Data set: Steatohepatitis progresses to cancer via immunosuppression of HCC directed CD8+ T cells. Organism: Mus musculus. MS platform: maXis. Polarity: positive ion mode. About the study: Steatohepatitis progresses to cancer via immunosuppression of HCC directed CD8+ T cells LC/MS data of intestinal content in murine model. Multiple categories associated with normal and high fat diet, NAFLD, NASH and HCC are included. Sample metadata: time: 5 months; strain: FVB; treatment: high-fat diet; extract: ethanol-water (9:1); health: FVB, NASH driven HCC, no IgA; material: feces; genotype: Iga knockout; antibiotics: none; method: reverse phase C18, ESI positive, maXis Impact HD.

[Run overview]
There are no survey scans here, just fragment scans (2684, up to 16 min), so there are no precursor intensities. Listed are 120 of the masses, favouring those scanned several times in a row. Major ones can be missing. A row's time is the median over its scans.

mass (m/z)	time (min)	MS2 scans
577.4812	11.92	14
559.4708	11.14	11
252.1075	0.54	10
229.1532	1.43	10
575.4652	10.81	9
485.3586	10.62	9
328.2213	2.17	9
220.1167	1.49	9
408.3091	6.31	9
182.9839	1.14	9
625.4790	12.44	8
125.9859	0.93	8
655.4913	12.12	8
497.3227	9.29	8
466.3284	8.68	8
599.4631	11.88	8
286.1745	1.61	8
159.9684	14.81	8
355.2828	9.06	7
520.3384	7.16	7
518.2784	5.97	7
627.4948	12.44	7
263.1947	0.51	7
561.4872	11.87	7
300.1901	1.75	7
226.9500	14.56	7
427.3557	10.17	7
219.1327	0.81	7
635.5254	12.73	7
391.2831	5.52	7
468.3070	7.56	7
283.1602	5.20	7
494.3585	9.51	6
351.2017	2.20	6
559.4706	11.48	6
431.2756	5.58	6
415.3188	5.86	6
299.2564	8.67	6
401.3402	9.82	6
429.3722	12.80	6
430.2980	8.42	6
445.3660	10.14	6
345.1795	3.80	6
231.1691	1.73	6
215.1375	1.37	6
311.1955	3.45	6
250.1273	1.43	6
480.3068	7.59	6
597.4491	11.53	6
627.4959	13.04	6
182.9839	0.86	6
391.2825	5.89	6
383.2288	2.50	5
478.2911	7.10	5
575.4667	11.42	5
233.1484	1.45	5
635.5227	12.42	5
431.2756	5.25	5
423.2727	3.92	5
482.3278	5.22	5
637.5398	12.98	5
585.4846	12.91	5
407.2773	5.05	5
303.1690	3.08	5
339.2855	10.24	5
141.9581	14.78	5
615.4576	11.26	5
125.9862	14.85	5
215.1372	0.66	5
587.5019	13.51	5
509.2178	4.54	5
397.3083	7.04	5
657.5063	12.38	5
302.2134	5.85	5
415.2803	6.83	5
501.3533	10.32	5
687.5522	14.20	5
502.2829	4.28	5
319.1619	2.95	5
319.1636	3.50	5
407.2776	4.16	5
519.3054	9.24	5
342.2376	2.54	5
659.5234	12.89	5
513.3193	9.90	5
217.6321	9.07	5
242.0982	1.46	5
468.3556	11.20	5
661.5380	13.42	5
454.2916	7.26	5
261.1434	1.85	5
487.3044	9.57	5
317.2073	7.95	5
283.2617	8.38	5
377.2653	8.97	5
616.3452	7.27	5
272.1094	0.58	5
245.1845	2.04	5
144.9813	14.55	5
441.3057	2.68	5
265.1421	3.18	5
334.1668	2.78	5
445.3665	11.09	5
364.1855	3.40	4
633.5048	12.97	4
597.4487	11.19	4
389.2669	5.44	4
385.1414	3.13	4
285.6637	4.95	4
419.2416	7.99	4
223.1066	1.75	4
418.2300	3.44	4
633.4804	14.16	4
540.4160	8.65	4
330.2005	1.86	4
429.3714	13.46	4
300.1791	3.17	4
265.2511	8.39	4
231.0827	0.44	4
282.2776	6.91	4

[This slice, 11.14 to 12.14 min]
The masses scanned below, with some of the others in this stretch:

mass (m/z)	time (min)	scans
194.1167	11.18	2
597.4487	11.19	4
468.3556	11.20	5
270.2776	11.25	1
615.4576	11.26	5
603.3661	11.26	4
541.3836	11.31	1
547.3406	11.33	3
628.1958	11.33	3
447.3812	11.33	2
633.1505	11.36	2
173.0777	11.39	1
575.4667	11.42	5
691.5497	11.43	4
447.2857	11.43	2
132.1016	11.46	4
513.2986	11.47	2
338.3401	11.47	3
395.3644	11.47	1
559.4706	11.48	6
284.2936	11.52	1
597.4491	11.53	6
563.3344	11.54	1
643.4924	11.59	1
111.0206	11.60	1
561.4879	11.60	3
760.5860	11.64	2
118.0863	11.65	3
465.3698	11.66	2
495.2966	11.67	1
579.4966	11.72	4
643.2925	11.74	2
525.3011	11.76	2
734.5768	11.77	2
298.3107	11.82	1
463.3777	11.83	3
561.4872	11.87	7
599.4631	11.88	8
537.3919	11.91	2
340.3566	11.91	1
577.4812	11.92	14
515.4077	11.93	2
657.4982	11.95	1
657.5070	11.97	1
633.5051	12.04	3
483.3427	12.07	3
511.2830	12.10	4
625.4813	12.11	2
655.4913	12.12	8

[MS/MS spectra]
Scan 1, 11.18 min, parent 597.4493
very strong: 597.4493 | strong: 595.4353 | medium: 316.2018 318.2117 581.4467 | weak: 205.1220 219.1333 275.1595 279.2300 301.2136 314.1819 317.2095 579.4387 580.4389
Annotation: Ion formula probably C38H61O5+.

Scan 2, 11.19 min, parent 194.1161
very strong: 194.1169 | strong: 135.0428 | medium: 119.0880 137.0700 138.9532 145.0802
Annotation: Ion formula C11H16NO2+; adduct and structure open.

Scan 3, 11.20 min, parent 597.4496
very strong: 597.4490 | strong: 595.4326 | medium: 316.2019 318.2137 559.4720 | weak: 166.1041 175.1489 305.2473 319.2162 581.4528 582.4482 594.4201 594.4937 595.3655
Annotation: Ion formula probably C38H61O5+.

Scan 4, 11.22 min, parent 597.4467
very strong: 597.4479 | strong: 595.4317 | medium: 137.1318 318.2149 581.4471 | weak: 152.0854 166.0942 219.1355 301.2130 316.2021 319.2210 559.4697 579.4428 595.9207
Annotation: Ion formula probably C38H61O5+. A better scan would help confirm this.

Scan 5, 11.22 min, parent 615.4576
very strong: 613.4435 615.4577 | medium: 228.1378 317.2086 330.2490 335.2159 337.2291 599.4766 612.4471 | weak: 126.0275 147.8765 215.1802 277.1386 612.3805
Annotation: Ion formula probably C36H64NaO6+.

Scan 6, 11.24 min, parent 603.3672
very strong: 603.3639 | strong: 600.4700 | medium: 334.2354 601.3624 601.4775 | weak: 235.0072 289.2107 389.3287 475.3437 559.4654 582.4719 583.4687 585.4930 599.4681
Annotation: Not annotated.

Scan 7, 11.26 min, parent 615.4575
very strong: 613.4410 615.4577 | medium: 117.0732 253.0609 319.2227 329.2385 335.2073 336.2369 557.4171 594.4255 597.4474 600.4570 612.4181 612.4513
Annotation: Ion formula probably C36H64NaO6+.

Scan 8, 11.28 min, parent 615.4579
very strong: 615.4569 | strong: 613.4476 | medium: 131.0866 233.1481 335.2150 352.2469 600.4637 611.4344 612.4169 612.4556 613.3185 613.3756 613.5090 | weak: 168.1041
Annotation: Ion formula probably C36H64NaO6+. A better scan would help confirm this.

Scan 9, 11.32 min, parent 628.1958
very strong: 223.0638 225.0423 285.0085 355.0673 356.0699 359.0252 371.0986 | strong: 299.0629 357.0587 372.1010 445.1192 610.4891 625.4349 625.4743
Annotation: Likely siloxane background ion. Confidence 0.95.

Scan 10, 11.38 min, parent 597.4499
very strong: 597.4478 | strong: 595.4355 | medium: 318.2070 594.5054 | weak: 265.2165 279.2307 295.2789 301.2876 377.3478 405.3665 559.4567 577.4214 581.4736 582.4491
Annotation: Ion formula probably C38H61O5+. A better scan would help confirm this.

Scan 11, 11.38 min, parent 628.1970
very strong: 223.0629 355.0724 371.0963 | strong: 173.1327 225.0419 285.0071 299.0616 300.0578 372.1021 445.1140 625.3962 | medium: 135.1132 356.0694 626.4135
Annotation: Likely siloxane background ion. Confidence 0.95.

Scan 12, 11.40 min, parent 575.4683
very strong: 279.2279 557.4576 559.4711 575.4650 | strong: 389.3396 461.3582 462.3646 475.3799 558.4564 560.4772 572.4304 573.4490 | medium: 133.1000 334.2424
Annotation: Mass differences fit H2O to 557.4576. Small ions: 133.1000 C10H13+.

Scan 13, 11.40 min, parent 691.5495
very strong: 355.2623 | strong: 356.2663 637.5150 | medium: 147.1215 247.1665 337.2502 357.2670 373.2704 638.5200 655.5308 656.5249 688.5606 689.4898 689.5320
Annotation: Ion C42H75O7+, likely [M+H]+ of C42H74O7; structure open. Confidence 0.85.
Chance of each structure for C42H74O7 [M+H]+: CCCCCCC(O)CCCCCCCCCCC(=O)OC1CCC2(C)C(C1)CC(O)C1C2CC(O)C2(C)C(C(C)CCC(=O)O)CCC12 (in silico) 13%; CC(CCC(=O)OCCCCCCCCCCCCCCCCCC(=O)O)C1CCC2C3C(O)CC4CC(O)CCC4(C)C3CC(O)C12C (in silico) 6%; not listed 81%
Peak formulas, by exact mass: m/z 337.2502 C24H33O+; m/z 355.2623 C24H35O2+; m/z 373.2704 C24H37O3+; m/z 637.5150 C42H69O4+ loss of 3 H2O; m/z 655.5308 C42H71O5+ loss of 2 H2O

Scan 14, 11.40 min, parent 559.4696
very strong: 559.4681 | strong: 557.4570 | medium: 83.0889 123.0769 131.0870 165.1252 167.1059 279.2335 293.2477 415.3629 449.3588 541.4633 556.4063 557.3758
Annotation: Ion formula probably C36H63O4+.

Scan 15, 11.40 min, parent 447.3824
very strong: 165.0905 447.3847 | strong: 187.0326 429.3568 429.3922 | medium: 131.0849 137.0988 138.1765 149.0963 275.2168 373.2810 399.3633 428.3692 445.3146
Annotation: Small ions: 149.0963 C10H13O+, 131.0849 C10H11+.

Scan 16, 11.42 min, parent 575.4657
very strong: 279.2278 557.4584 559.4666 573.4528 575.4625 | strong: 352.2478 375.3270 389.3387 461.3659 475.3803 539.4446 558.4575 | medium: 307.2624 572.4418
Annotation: Ion formula probably C36H63O5+.

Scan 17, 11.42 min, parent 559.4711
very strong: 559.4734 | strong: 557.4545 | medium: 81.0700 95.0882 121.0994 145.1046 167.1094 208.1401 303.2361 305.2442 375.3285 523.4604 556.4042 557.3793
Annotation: Ion formula probably C36H63O4+.

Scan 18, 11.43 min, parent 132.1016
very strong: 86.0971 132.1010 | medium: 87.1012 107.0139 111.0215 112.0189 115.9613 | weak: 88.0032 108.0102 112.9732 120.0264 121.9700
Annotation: Ion formula C6H14NO2+; adduct and structure open. A better scan would help confirm this.

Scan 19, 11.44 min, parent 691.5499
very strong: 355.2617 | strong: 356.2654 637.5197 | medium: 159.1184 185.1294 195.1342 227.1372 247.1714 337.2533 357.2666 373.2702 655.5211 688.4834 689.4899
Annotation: Ion formula probably C42H75O7+. A better scan would help confirm this. Confidence 0.73.
Peak formulas, by exact mass: m/z 355.2617 C24H35O2+; m/z 373.2702 C24H37O3+; m/z 637.5197 C42H69O4+ loss of 3 H2O

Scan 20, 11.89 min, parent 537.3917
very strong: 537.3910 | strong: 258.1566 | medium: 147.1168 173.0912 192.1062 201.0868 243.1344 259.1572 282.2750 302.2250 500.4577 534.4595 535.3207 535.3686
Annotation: Ion formula probably C33H54NaO4+. This ion alone may not settle the call.

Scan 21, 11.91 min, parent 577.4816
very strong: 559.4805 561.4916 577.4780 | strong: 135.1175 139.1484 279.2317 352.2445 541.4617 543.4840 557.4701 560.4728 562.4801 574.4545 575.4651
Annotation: Ion formula C36H65O5+; adduct and structure open. A better scan would help confirm this.

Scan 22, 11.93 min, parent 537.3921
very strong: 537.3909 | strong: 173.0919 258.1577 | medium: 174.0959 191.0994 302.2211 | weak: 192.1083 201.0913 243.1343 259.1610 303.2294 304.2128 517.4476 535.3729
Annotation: Ion formula probably C33H54NaO4+. This ion alone may not settle the call. Confidence 0.74.
Peak formulas, by exact mass: m/z 173.0919 C10H14NaO+; m/z 201.0913 C13H13O2+; m/z 243.1343 C14H20NaO2+; m/z 258.1577 C15H23NaO2+•; m/z 537.3909 precursor

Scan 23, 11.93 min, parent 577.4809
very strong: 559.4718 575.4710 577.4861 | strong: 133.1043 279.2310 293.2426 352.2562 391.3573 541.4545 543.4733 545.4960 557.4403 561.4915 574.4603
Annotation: Mass differences fit H2O to 559.4718.

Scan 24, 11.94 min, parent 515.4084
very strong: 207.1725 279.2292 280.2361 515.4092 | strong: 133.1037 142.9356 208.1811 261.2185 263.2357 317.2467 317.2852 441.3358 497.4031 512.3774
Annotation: Ion formula probably C33H55O4+.

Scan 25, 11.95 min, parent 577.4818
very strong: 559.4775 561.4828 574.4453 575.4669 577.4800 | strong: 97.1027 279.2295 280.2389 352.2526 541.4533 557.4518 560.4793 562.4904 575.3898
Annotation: Ion formula probably C36H65O5+.

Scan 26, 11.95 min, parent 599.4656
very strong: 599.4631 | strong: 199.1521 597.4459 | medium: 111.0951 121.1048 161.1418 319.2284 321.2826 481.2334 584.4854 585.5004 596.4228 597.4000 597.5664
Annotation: Ion formula probably C36H64NaO5+. This ion alone may not settle the call.

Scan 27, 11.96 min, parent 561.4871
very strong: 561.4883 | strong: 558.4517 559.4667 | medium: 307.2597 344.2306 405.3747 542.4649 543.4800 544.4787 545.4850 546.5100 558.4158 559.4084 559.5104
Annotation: Ion formula probably C36H65O4+. A better scan would help confirm this.

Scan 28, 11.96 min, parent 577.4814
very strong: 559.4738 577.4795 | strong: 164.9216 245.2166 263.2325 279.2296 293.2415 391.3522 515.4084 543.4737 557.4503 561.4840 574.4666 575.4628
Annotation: Ion formula probably C36H65O5+.

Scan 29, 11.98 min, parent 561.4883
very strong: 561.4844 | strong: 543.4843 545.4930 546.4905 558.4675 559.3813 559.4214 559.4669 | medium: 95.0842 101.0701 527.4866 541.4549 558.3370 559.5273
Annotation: Ion formula probably C36H65O4+. A better scan would help confirm this.

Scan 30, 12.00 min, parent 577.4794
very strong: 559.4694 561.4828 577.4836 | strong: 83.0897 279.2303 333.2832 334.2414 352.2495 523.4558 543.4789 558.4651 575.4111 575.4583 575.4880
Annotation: Ion formula probably C36H65O5+.

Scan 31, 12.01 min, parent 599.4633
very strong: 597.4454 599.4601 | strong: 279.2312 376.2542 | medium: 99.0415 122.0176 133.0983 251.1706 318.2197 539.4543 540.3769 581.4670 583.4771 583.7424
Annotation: Ion formula probably C36H64NaO5+. This ion alone may not settle the call.

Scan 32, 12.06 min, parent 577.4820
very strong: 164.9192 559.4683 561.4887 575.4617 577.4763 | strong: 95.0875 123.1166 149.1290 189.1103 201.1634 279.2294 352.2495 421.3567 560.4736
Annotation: Ion formula probably C36H65O5+. A better scan would help confirm this.

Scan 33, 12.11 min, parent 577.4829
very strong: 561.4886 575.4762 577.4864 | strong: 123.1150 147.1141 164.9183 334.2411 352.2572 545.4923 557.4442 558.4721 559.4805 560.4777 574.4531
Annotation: Unassigned.

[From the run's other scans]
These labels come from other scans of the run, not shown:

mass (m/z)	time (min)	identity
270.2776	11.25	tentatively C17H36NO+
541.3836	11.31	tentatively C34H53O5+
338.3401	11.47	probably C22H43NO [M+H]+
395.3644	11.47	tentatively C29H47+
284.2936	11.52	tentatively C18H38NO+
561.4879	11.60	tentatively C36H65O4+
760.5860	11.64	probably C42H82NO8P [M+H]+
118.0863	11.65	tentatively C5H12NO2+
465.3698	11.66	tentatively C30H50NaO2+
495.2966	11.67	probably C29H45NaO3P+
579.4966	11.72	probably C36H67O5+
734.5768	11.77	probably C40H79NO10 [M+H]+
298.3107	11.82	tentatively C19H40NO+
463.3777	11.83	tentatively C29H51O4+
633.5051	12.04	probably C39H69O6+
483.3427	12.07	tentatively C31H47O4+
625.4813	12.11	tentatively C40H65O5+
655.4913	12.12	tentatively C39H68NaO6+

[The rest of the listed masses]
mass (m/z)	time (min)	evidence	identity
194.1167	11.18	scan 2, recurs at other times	probably C11H16NO2+ (perhaps background, or a peak's tail)
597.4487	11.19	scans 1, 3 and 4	tentatively C38H61O5+
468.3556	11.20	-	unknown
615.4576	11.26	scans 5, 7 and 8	tentatively C36H64NaO6+
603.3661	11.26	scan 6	unknown
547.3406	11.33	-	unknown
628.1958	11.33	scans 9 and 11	probably a siloxane background ion
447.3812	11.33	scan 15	unknown
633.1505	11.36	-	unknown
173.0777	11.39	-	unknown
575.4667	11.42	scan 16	tentatively C36H63O5+
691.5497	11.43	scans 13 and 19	probably C42H74O7 [M+H]+
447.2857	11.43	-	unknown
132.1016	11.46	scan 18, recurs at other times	probably C6H14NO2+ (perhaps background, or a peak's tail)
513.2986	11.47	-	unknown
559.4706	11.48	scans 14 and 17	tentatively C36H63O4+
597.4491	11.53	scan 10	tentatively C38H61O5+
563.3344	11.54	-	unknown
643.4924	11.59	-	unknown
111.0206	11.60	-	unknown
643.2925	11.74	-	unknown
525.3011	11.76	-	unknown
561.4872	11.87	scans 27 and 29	tentatively C36H65O4+
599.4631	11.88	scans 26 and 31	tentatively C36H64NaO5+
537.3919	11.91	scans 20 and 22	tentatively C33H54NaO4+
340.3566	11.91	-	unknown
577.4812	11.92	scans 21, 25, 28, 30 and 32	probably C36H65O5+
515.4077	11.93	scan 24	tentatively C33H55O4+
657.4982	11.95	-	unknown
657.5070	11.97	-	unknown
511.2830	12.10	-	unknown